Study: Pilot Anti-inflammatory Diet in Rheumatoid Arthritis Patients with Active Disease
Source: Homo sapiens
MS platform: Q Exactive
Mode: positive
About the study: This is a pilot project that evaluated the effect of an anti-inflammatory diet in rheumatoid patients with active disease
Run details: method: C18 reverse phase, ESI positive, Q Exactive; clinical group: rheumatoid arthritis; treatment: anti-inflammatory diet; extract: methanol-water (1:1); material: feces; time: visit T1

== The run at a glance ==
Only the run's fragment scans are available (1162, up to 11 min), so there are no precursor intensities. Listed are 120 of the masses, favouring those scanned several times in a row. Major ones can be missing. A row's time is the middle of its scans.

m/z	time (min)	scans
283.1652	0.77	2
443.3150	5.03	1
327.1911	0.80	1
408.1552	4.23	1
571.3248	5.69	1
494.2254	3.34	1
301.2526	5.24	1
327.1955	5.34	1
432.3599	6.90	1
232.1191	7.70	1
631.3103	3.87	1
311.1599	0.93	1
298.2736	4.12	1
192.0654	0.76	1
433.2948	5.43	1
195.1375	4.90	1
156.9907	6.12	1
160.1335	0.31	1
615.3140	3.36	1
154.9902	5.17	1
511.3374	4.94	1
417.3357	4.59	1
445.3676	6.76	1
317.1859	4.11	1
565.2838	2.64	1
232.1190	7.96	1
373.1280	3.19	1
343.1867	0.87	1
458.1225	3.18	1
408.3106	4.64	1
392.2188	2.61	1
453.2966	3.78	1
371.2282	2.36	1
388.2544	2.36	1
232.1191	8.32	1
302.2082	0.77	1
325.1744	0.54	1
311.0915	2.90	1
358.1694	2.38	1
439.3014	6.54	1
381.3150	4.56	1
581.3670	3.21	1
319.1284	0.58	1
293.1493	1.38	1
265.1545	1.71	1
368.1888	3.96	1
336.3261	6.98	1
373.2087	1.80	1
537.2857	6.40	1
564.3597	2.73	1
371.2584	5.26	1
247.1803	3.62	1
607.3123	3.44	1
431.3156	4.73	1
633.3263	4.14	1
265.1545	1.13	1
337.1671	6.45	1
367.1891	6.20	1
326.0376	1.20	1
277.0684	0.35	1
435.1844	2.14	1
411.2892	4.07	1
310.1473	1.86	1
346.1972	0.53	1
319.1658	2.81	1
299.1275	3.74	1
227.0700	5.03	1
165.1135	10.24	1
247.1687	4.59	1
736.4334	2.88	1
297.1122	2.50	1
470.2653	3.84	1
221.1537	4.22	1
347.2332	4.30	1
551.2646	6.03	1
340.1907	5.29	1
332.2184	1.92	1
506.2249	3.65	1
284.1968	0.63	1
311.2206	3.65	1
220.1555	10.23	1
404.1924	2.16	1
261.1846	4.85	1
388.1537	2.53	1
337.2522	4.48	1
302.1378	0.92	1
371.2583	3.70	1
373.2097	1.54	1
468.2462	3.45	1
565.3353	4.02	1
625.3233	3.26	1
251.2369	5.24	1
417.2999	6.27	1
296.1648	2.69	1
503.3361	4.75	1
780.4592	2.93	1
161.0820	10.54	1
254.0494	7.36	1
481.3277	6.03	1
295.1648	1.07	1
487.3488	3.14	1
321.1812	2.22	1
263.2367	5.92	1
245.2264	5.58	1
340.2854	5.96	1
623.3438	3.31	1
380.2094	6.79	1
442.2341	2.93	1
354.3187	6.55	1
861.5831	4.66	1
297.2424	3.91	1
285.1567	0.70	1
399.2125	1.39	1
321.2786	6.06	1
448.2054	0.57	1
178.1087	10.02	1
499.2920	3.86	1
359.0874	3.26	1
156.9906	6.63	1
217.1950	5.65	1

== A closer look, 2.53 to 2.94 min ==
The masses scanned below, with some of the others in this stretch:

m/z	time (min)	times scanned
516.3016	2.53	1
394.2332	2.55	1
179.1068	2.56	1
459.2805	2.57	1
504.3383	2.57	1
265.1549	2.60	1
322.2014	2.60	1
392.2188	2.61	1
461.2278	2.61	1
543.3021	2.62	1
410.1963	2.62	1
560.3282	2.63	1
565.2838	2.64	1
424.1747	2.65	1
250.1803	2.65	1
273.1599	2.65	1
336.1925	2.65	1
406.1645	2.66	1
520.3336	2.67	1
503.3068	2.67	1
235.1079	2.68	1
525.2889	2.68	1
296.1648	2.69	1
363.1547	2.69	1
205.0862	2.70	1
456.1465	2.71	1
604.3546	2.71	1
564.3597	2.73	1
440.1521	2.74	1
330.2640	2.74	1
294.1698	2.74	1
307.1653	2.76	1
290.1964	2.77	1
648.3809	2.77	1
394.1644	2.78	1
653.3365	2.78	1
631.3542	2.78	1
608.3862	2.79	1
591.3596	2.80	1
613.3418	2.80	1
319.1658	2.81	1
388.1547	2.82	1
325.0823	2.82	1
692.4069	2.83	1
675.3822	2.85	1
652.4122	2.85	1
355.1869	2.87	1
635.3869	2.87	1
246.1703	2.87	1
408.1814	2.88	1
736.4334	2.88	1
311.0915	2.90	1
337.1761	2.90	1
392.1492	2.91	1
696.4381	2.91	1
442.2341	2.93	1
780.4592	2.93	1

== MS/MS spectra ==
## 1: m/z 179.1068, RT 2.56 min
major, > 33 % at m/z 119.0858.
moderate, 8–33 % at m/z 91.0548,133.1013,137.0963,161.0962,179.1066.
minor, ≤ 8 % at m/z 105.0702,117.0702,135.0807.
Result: The ion is C11H15O2+. May be an in-source fragment.
Assigned peaks: 91.0548 C7H7+ (loss of C4H8O2); 105.0702 C8H9+ (loss of C3H6O2); 117.0702 C9H9+ (loss of C2H6O2); 119.0858 C9H11+ (loss of C2H4O2); 133.1013 C10H13+ (loss of CH2O2); 137.0963 C9H13O+ (loss of C2H2O); 161.0962 C11H13O+ (loss of H2O); 179.1066 precursor

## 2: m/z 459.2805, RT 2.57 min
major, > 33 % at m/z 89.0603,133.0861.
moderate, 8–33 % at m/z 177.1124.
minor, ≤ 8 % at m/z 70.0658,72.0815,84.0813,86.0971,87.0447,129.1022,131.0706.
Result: Best structure, with high confidence: decaethylene glycol, OCCOCCOCCOCCOCCOCCOCCOCCOCCOCCO (C20H42O11, [M+H]+).
Assigned peaks: 87.0447 C4H7O2+; 89.0603 C4H9O2+ (*CCOCCO); 133.0861 C6H13O3+ (*CCOCCOCCO); 177.1124 C8H17O4+ (*CCOCCOCCOCCO)
Ranked candidates for C20H42O11 [M+H]+: 0.90 decaethylene glycol, OCCOCCOCCOCCOCCOCCOCCOCCOCCOCCO; 0.10 something else

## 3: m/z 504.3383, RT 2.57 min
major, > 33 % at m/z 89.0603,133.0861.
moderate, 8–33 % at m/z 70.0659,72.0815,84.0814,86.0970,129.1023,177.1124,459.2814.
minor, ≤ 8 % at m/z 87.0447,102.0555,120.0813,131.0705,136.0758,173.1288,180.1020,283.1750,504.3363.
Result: The ion is C22H50NO11+.
Assigned peaks: 87.0447 C4H7O2+; 89.0603 C4H9O2+; 131.0705 C6H11O3+; 133.0861 C6H13O3+; 177.1124 C8H17O4+; 180.1020 C10H14NO2+; 283.1750 C12H27O7+; 459.2814 C20H43O11+ (loss of C2H7N); 504.3363 precursor

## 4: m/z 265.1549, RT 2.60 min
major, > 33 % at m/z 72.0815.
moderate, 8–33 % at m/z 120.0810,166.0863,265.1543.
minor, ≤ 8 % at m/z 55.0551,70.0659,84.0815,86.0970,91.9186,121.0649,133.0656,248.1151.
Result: Level 2: Valylphenylalanine | C14H20N2O3 | [M+H]+ | CC(C)C(N)C(=O)NC(Cc1ccccc1)C(=O)O No standard was run, so an isomer is possible.
Assigned peaks: 55.0551 C4H7+; 72.0815 C4H10N+ valine immonium; 120.0810 C8H10N+ phenylalanine immonium; 166.0863 C9H12NO2+ (*NC(Cc1ccccc1)C(=O)O); 265.1543 precursor

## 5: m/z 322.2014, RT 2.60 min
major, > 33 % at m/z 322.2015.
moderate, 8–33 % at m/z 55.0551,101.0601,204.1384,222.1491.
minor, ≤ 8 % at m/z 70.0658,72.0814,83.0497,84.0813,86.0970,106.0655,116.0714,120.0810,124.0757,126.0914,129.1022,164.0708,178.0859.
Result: The ion is C18H28NO4+.
Assigned peaks: 55.0551 C4H7+; 70.0658 C4H8N+; 83.0497 C5H7O+; 84.0813 C5H10N+; 86.0970 C5H12N+; 101.0601 C5H9O2+; 116.0714 C5H10NO2+; 120.0810 C8H10N+; 124.0757 C7H10NO+ (loss of C11H18O3); 126.0914 C7H12NO+ (loss of C11H16O3); 164.0708 C9H10NO2+ (loss of C9H18O2); 204.1384 C13H18NO+ (loss of C5H10O3); 222.1491 C13H20NO2+ (loss of C5H8O2); 322.2015 precursor

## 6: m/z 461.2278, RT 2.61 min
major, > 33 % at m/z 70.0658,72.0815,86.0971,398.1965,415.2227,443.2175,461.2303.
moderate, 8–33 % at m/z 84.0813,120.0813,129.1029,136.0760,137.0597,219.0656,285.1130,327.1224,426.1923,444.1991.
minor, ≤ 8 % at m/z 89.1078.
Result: Ion C24H33N2O7+, likely [M+H]+ of C24H32N2O7; structure open.
Assigned peaks: 70.0658 C4H8N+; 72.0815 C4H10N+; 84.0813 C5H10N+; 86.0971 C5H12N+; 89.1078 C4H13N2+; 120.0813 C8H10N+; 129.1029 C6H13N2O+; 136.0760 C8H10NO+; 137.0597 C8H9O2+; 219.0656 C12H11O4+; 285.1130 C17H17O4+ (loss of C7H16N2O3); 327.1224 C19H19O5+ (loss of C5H14N2O2); 398.1965 C23H28NO5+ (loss of CH5NO2); 415.2227 C23H31N2O5+ (loss of CH2O2); 426.1923 C24H28NO6+ (loss of H2O + NH3); 443.2175 C24H31N2O6+ (loss of H2O); 461.2303 precursor

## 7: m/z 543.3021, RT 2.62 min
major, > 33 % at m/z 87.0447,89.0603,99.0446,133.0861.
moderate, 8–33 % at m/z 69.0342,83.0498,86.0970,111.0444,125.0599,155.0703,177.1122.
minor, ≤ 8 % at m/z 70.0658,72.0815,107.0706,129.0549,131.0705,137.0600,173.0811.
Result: The ion is C24H47O13+.
Assigned peaks: 69.0342 C4H5O+; 83.0498 C5H7O+; 87.0447 C4H7O2+; 89.0603 C4H9O2+; 99.0446 C5H7O2+; 107.0706 C4H11O3+; 111.0444 C6H7O2+; 125.0599 C7H9O2+; 129.0549 C6H9O3+; 131.0705 C6H11O3+; 133.0861 C6H13O3+; 137.0600 C8H9O2+; 155.0703 C8H11O3+; 173.0811 C8H13O4+; 177.1122 C8H17O4+

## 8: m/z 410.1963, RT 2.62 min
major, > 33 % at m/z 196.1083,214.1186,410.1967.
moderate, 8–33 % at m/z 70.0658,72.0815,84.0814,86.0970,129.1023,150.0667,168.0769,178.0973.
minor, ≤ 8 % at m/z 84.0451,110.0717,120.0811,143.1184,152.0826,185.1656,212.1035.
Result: Best ion formula, uncertain: C16H32N3O7S+. Another ion of the same compound would help confirm this.
Assigned peaks: 70.0658 C4H8N+; 72.0815 C4H10N+; 84.0451 C4H6NO+; 84.0814 C5H10N+; 86.0970 C5H12N+; 110.0717 C5H8N3+; 120.0811 C8H10N+; 129.1023 C6H13N2O+; 143.1184 C7H15N2O+; 150.0667 C7H8N3O+; 152.0826 C7H10N3O+; 168.0769 C7H10N3O2+; 178.0973 C9H12N3O+; 185.1656 C10H21N2O+; 196.1083 C9H14N3O2+; 212.1035 C9H14N3O3+; 214.1186 C9H16N3O3+ (loss of C7H16O4S); 410.1967 precursor

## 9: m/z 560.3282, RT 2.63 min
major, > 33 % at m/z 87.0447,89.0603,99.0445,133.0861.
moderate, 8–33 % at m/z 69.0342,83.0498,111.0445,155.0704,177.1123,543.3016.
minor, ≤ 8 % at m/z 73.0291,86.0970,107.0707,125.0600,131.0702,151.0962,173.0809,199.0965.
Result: Ion C24H50NO13+, likely [M+NH4]+ of C24H46O13; structure open.
Assigned peaks: 69.0342 C4H5O+; 73.0291 C3H5O2+; 83.0498 C5H7O+; 87.0447 C4H7O2+; 89.0603 C4H9O2+; 99.0445 C5H7O2+; 107.0707 C4H11O3+; 111.0445 C6H7O2+; 125.0600 C7H9O2+; 131.0702 C6H11O3+; 133.0861 C6H13O3+; 151.0962 C6H15O4+; 155.0704 C8H11O3+; 173.0809 C8H13O4+; 177.1123 C8H17O4+; 199.0965 C10H15O4+; 543.3016 C24H47O13+ (loss of NH3)

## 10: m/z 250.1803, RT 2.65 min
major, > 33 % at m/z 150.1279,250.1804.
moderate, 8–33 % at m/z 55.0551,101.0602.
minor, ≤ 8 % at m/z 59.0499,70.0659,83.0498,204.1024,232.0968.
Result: The ion is C15H24NO2+.
Assigned peaks: 55.0551 C4H7+ (loss of C11H17NO2); 83.0498 C5H7O+ (loss of C10H17NO); 101.0602 C5H9O2+ (loss of C10H15N); 150.1279 C10H16N+ (loss of C5H8O2); 250.1804 precursor

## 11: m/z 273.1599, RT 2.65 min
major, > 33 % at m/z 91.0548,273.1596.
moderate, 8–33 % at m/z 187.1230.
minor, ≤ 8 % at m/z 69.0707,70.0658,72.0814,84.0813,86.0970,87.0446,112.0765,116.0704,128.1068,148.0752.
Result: Best ion formula, uncertain: C16H21N2O2+.
Assigned peaks: 70.0658 C4H8N+; 84.0813 C5H10N+ (loss of C11H11NO2); 87.0446 C4H7O2+ (loss of C12H14N2); 91.0548 C7H7+ (loss of C9H14N2O2); 187.1230 C12H15N2+ (loss of C4H6O2); 273.1596 precursor

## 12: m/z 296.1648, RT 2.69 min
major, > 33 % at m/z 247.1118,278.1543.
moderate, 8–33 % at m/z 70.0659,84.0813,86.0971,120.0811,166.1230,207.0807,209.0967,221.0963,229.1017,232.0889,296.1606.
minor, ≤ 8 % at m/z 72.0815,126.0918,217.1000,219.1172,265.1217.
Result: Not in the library, but it fragments like E-10-Hydroxynortriptyline (CNCCC=C1c2ccccc2CC(O)c2ccccc21) offset by +15.9949 = +O. That gives C19H21NO2 ([M+H]+). Treat the relationship as a lead only.
Assigned peaks: 70.0659 C4H8N+; 84.0813 C5H10N+; 207.0807 C15H11O+ (loss of C4H11NO); 209.0967 C15H13O+ (loss of C4H9NO); 219.1172 C17H15+ (loss of C2H7NO2); 221.0963 C16H13O+ (loss of C3H9NO); 229.1017 C18H13+; 232.0889 C17H12O+•; 247.1118 C18H15O+; 278.1543 C19H20NO+ (loss of H2O)

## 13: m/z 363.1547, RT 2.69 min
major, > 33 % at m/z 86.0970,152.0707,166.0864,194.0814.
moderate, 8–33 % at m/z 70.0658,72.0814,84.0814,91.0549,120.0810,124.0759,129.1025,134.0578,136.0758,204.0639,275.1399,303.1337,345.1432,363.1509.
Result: Ion C18H23N2O6+, likely [M+H]+ of C18H22N2O6; structure open.
Assigned peaks: 70.0658 C4H8N+; 72.0814 C4H10N+; 84.0814 C5H10N+; 86.0970 C5H12N+; 91.0549 C7H7+; 120.0810 C8H10N+; 124.0759 C7H10NO+; 129.1025 C6H13N2O+; 136.0758 C8H10NO+; 152.0707 C8H10NO2+; 166.0864 C9H12NO2+ (loss of C9H11NO4); 194.0814 C10H12NO3+ (loss of C8H11NO3); 275.1399 C15H19N2O3+ (loss of C3H4O3); 303.1337 C16H19N2O4+ (loss of C2H4O2)

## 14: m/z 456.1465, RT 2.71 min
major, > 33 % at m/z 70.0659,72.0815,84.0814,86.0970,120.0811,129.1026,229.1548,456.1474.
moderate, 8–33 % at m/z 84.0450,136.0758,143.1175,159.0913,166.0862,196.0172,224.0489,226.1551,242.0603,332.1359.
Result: Low-mass fragments fit 136.0758 C8H10NO+, 129.1026 C6H13N2O+, 120.0811 C8H10N+, 86.0970 C5H12N+, 84.0814 C5H10N+, 84.0450 C4H6NO+.

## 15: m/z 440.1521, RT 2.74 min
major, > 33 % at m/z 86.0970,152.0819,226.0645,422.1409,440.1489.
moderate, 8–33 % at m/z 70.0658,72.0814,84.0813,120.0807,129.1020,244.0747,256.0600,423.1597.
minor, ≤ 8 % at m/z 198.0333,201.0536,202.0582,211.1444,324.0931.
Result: Low-mass fragments fit 152.0819 C7H10N3O+, 120.0807 C8H10N+, 86.0970 C5H12N+, 84.0813 C5H10N+, 72.0814 C4H10N+, 70.0658 C4H8N+. Formula candidates: C16H30N3O7S2+, score 0.11.

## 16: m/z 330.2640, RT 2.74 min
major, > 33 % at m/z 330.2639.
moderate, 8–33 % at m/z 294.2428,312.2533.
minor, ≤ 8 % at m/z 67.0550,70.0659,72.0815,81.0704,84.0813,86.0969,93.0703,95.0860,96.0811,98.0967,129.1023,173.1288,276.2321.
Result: Ion C18H36NO4+, likely [M+H]+ of C18H35NO4; structure open.
Assigned peaks: 70.0659 C4H8N+; 72.0815 C4H10N+; 84.0813 C5H10N+; 86.0969 C5H12N+; 276.2321 C18H30NO+ (loss of 3 H2O); 294.2428 C18H32NO2+ (loss of 2 H2O); 312.2533 C18H34NO3+ (loss of H2O); 330.2639 precursor

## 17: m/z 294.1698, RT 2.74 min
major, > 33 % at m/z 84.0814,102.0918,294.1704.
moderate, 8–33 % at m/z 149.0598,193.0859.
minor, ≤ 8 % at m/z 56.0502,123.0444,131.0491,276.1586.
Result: The ion is C16H24NO4+.
Assigned peaks: 84.0814 C5H10N+; 102.0918 C5H12NO+ (loss of C11H12O3); 149.0598 C9H9O2+ (loss of C7H15NO2); 193.0859 C11H13O3+ (loss of C5H11NO); 294.1704 precursor

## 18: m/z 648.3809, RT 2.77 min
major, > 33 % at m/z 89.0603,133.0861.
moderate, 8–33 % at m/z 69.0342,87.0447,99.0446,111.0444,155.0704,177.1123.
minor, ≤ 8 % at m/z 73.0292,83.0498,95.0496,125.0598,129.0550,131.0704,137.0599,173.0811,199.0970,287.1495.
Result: Ion C28H58NO15+, likely [M+NH4]+ of C28H54O15; structure open.
Assigned peaks: 69.0342 C4H5O+; 73.0292 C3H5O2+; 83.0498 C5H7O+; 87.0447 C4H7O2+; 89.0603 C4H9O2+; 99.0446 C5H7O2+; 111.0444 C6H7O2+; 125.0598 C7H9O2+; 131.0704 C6H11O3+; 133.0861 C6H13O3+; 155.0704 C8H11O3+; 173.0811 C8H13O4+; 177.1123 C8H17O4+
Ranked candidates for C28H54O15 [M+NH4]+: 0.14 OCCOCCOCCOCCOCCOCCOC1COC2C(OCCOCCOCCOCCOCCO)COC12 (in silico); 0.86 something else

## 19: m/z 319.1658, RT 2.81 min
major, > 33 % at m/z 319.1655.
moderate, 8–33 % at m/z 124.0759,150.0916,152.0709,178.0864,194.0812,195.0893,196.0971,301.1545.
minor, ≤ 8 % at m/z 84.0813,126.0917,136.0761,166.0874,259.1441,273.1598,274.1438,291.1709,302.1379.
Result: The ion is C17H23N2O4+.
Assigned peaks: 84.0813 C5H10N+; 124.0759 C7H10NO+ (loss of C10H13NO3); 126.0917 C7H12NO+ (loss of C10H11NO3); 136.0761 C8H10NO+ (loss of C9H13NO3); 150.0916 C9H12NO+ (loss of C8H11NO3); 152.0709 C8H10NO2+ (loss of C9H13NO2); 166.0874 C9H12NO2+ (loss of C8H11NO2); 178.0864 C10H12NO2+ (loss of C7H11NO2); 194.0812 C10H12NO3+ (loss of C7H11NO); 195.0893 C10H13NO3+•; 196.0971 C10H14NO3+ (loss of C7H9NO); 259.1441 C15H19N2O2+ (loss of C2H4O2); 273.1598 C16H21N2O2+ (loss of CH2O2); 274.1438 C16H20NO3+ (loss of CH3NO); 291.1709 C16H23N2O3+ (loss of CO); 301.1545 C17H21N2O3+ (loss of H2O); 319.1655 precursor

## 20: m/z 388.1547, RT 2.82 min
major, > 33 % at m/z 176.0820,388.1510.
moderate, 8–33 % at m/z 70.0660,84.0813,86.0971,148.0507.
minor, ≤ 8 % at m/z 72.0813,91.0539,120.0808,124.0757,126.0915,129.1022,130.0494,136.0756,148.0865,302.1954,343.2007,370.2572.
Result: Low-mass fragments fit 86.0971 C5H12N+, 84.0813 C5H10N+, 72.0813 C4H10N+.

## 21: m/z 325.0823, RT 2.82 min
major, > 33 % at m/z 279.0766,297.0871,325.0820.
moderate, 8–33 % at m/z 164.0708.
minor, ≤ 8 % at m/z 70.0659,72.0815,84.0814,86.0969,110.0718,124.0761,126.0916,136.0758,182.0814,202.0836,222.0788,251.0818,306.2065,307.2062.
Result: The ion is C17H13N2O5+.
Assigned peaks: 279.0766 C16H11N2O3+ (loss of CH2O2); 297.0871 C16H13N2O4+ (loss of CO); 325.0820 precursor

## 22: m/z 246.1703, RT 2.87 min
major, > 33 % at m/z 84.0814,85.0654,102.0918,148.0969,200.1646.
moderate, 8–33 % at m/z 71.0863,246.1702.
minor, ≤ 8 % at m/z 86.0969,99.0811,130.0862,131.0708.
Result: The ion is C12H24NO4+.
Assigned peaks: 71.0863 C5H11+ (loss of C7H13NO4); 84.0814 C5H10N+ (loss of C7H14O4); 85.0654 C5H9O+ (loss of C7H15NO3); 99.0811 C6H11O+ (loss of C6H13NO3); 102.0918 C5H12NO+ (loss of C7H12O3); 148.0969 C6H14NO3+ (loss of C6H10O); 200.1646 C11H22NO2+ (loss of CH2O2); 246.1702 precursor

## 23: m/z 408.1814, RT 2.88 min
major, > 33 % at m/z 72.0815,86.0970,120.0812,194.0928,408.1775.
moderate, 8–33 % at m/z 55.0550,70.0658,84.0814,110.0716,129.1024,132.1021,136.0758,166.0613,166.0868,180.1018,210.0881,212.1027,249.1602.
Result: Low-mass fragments fit 166.0868 C9H12NO2+, 136.0758 C8H10NO+, 132.1021 C6H14NO2+, 129.1024 C6H13N2O+, 120.0812 C8H10N+, 110.0716 C5H8N3+, 86.0970 C5H12N+, 84.0814 C5H10N+, 70.0658 C4H8N+.

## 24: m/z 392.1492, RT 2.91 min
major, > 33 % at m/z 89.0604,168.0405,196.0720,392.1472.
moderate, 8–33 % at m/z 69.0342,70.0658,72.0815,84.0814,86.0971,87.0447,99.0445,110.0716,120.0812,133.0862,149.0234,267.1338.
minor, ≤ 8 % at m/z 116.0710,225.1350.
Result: Low-mass fragments fit 168.0405 C6H6N3O3+, 133.0862 C6H13O3+, 120.0812 C8H10N+, 116.0710 C5H10NO2+, 110.0716 C5H8N3+, 99.0445 C5H7O2+, 89.0604 C4H9O2+, 87.0447 C4H7O2+, 86.0971 C5H12N+, 84.0814 C5H10N+, 70.0658 C4H8N+, 69.0342 C4H5O+.

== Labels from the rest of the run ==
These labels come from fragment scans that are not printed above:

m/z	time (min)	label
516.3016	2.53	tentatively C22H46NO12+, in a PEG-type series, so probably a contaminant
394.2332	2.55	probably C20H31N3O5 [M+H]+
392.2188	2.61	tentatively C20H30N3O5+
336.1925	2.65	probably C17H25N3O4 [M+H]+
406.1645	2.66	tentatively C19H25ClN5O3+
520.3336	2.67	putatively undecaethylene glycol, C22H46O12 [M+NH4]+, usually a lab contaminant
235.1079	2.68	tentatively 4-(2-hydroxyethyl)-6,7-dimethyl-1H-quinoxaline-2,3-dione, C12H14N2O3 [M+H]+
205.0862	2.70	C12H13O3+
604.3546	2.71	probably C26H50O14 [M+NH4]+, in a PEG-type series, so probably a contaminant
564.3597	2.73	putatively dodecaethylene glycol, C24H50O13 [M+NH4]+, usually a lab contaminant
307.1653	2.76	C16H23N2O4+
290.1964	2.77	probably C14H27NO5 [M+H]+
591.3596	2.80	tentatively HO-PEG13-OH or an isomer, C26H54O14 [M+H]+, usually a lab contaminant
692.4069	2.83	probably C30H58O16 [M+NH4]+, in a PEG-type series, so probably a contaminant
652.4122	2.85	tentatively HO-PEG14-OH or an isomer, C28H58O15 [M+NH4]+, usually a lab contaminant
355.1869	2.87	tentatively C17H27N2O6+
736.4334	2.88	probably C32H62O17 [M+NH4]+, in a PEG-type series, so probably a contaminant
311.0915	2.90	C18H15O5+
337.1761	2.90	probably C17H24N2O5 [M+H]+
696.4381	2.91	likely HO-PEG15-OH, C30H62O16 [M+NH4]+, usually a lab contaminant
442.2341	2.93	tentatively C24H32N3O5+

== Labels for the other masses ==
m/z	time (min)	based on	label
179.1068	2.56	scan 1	C11H15O2+
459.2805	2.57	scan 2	decaethylene glycol, C20H42O11 [M+H]+, usually a lab contaminant
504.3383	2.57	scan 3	C22H50NO11+
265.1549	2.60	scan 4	putatively Valylphenylalanine, C14H20N2O3 [M+H]+
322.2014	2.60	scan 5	C18H28NO4+
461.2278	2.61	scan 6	probably C24H32N2O7 [M+H]+
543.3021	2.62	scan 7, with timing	probably [M+H]+ of the molecule that gives 560.3282 (C24H46O13), in a PEG-type series, so probably a contaminant
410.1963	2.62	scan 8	tentatively C16H32N3O7S+
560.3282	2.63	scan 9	probably C24H46O13 [M+NH4]+, in a PEG-type series, so probably a contaminant
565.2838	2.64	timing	probably [M+Na]+ of the molecule that gives 560.3282 (C24H46O13), in a PEG-type series, so probably a contaminant
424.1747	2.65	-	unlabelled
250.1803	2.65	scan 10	C15H24NO2+
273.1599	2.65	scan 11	tentatively C16H21N2O2+
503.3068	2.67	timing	probably [M+H]+ of the molecule that gives 520.3336 (putatively undecaethylene glycol), usually a lab contaminant
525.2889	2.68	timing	probably [M+Na]+ of the molecule that gives 520.3336 (putatively undecaethylene glycol), usually a lab contaminant
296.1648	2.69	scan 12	probably C19H21NO2 [M+H]+
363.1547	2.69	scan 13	probably C18H22N2O6 [M+H]+
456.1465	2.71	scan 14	unlabelled
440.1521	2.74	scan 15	unlabelled
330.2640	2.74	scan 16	probably C18H35NO4 [M+H]+
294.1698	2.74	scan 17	C16H24NO4+
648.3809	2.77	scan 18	probably C28H54O15 [M+NH4]+, in a PEG-type series, so probably a contaminant
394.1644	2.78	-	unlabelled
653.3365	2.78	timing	probably [M+Na]+ of the molecule that gives 648.3809 (C28H54O15), in a PEG-type series, so probably a contaminant
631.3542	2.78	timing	probably [M+H]+ of the molecule that gives 648.3809 (C28H54O15), in a PEG-type series, so probably a contaminant
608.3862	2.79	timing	probably [M+NH4]+ of the molecule that gives 591.3596 (tentatively HO-PEG13-OH or an isomer), usually a lab contaminant
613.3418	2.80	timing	probably [M+Na]+ of the molecule that gives 591.3596 (tentatively HO-PEG13-OH or an isomer), usually a lab contaminant
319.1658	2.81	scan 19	C17H23N2O4+
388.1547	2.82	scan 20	unlabelled
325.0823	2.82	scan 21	C17H13N2O5+
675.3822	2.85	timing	probably [M+H]+ of the molecule that gives 692.4069 (C30H58O16), in a PEG-type series, so probably a contaminant
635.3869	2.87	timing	probably [M+H]+ of the molecule that gives 652.4122 (tentatively HO-PEG14-OH or an isomer), usually a lab contaminant
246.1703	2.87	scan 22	C12H24NO4+
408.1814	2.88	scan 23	unlabelled
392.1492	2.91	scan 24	unlabelled
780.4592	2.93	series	likely an ethoxylated polymer, in a series with steps of C2H4O

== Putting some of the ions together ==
- At 2.63 min, 3 masses probably come from one molecule, C24H46O13, in a PEG-type series, so probably a contaminant: 560.3282 [M+NH4]+, 543.3021 [M+H]+ and 565.2838 [M+Na]+.
- At 2.67 min, 3 masses probably come from one molecule, putatively undecaethylene glycol (C22H46O12), usually a lab contaminant: 520.3336 [M+NH4]+, 503.3068 [M+H]+ and 525.2889 [M+Na]+.
- At 2.77 min, 3 masses probably come from one molecule, C28H54O15, in a PEG-type series, so probably a contaminant: 648.3809 [M+NH4]+, 631.3542 [M+H]+ and 653.3365 [M+Na]+.
- At 2.80 min, 3 masses probably come from one molecule, tentatively HO-PEG13-OH or an isomer (C26H54O14), usually a lab contaminant: 591.3596 [M+H]+, 613.3418 [M+Na]+ and 608.3862 [M+NH4]+.
- At 2.83 min, 2 masses probably come from one molecule, C30H58O16, in a PEG-type series, so probably a contaminant: 692.4069 [M+NH4]+ and 675.3822 [M+H]+.
- At 2.85 min, 2 masses probably come from one molecule, tentatively HO-PEG14-OH or an isomer (C28H58O15), usually a lab contaminant: 652.4122 [M+NH4]+ and 635.3869 [M+H]+.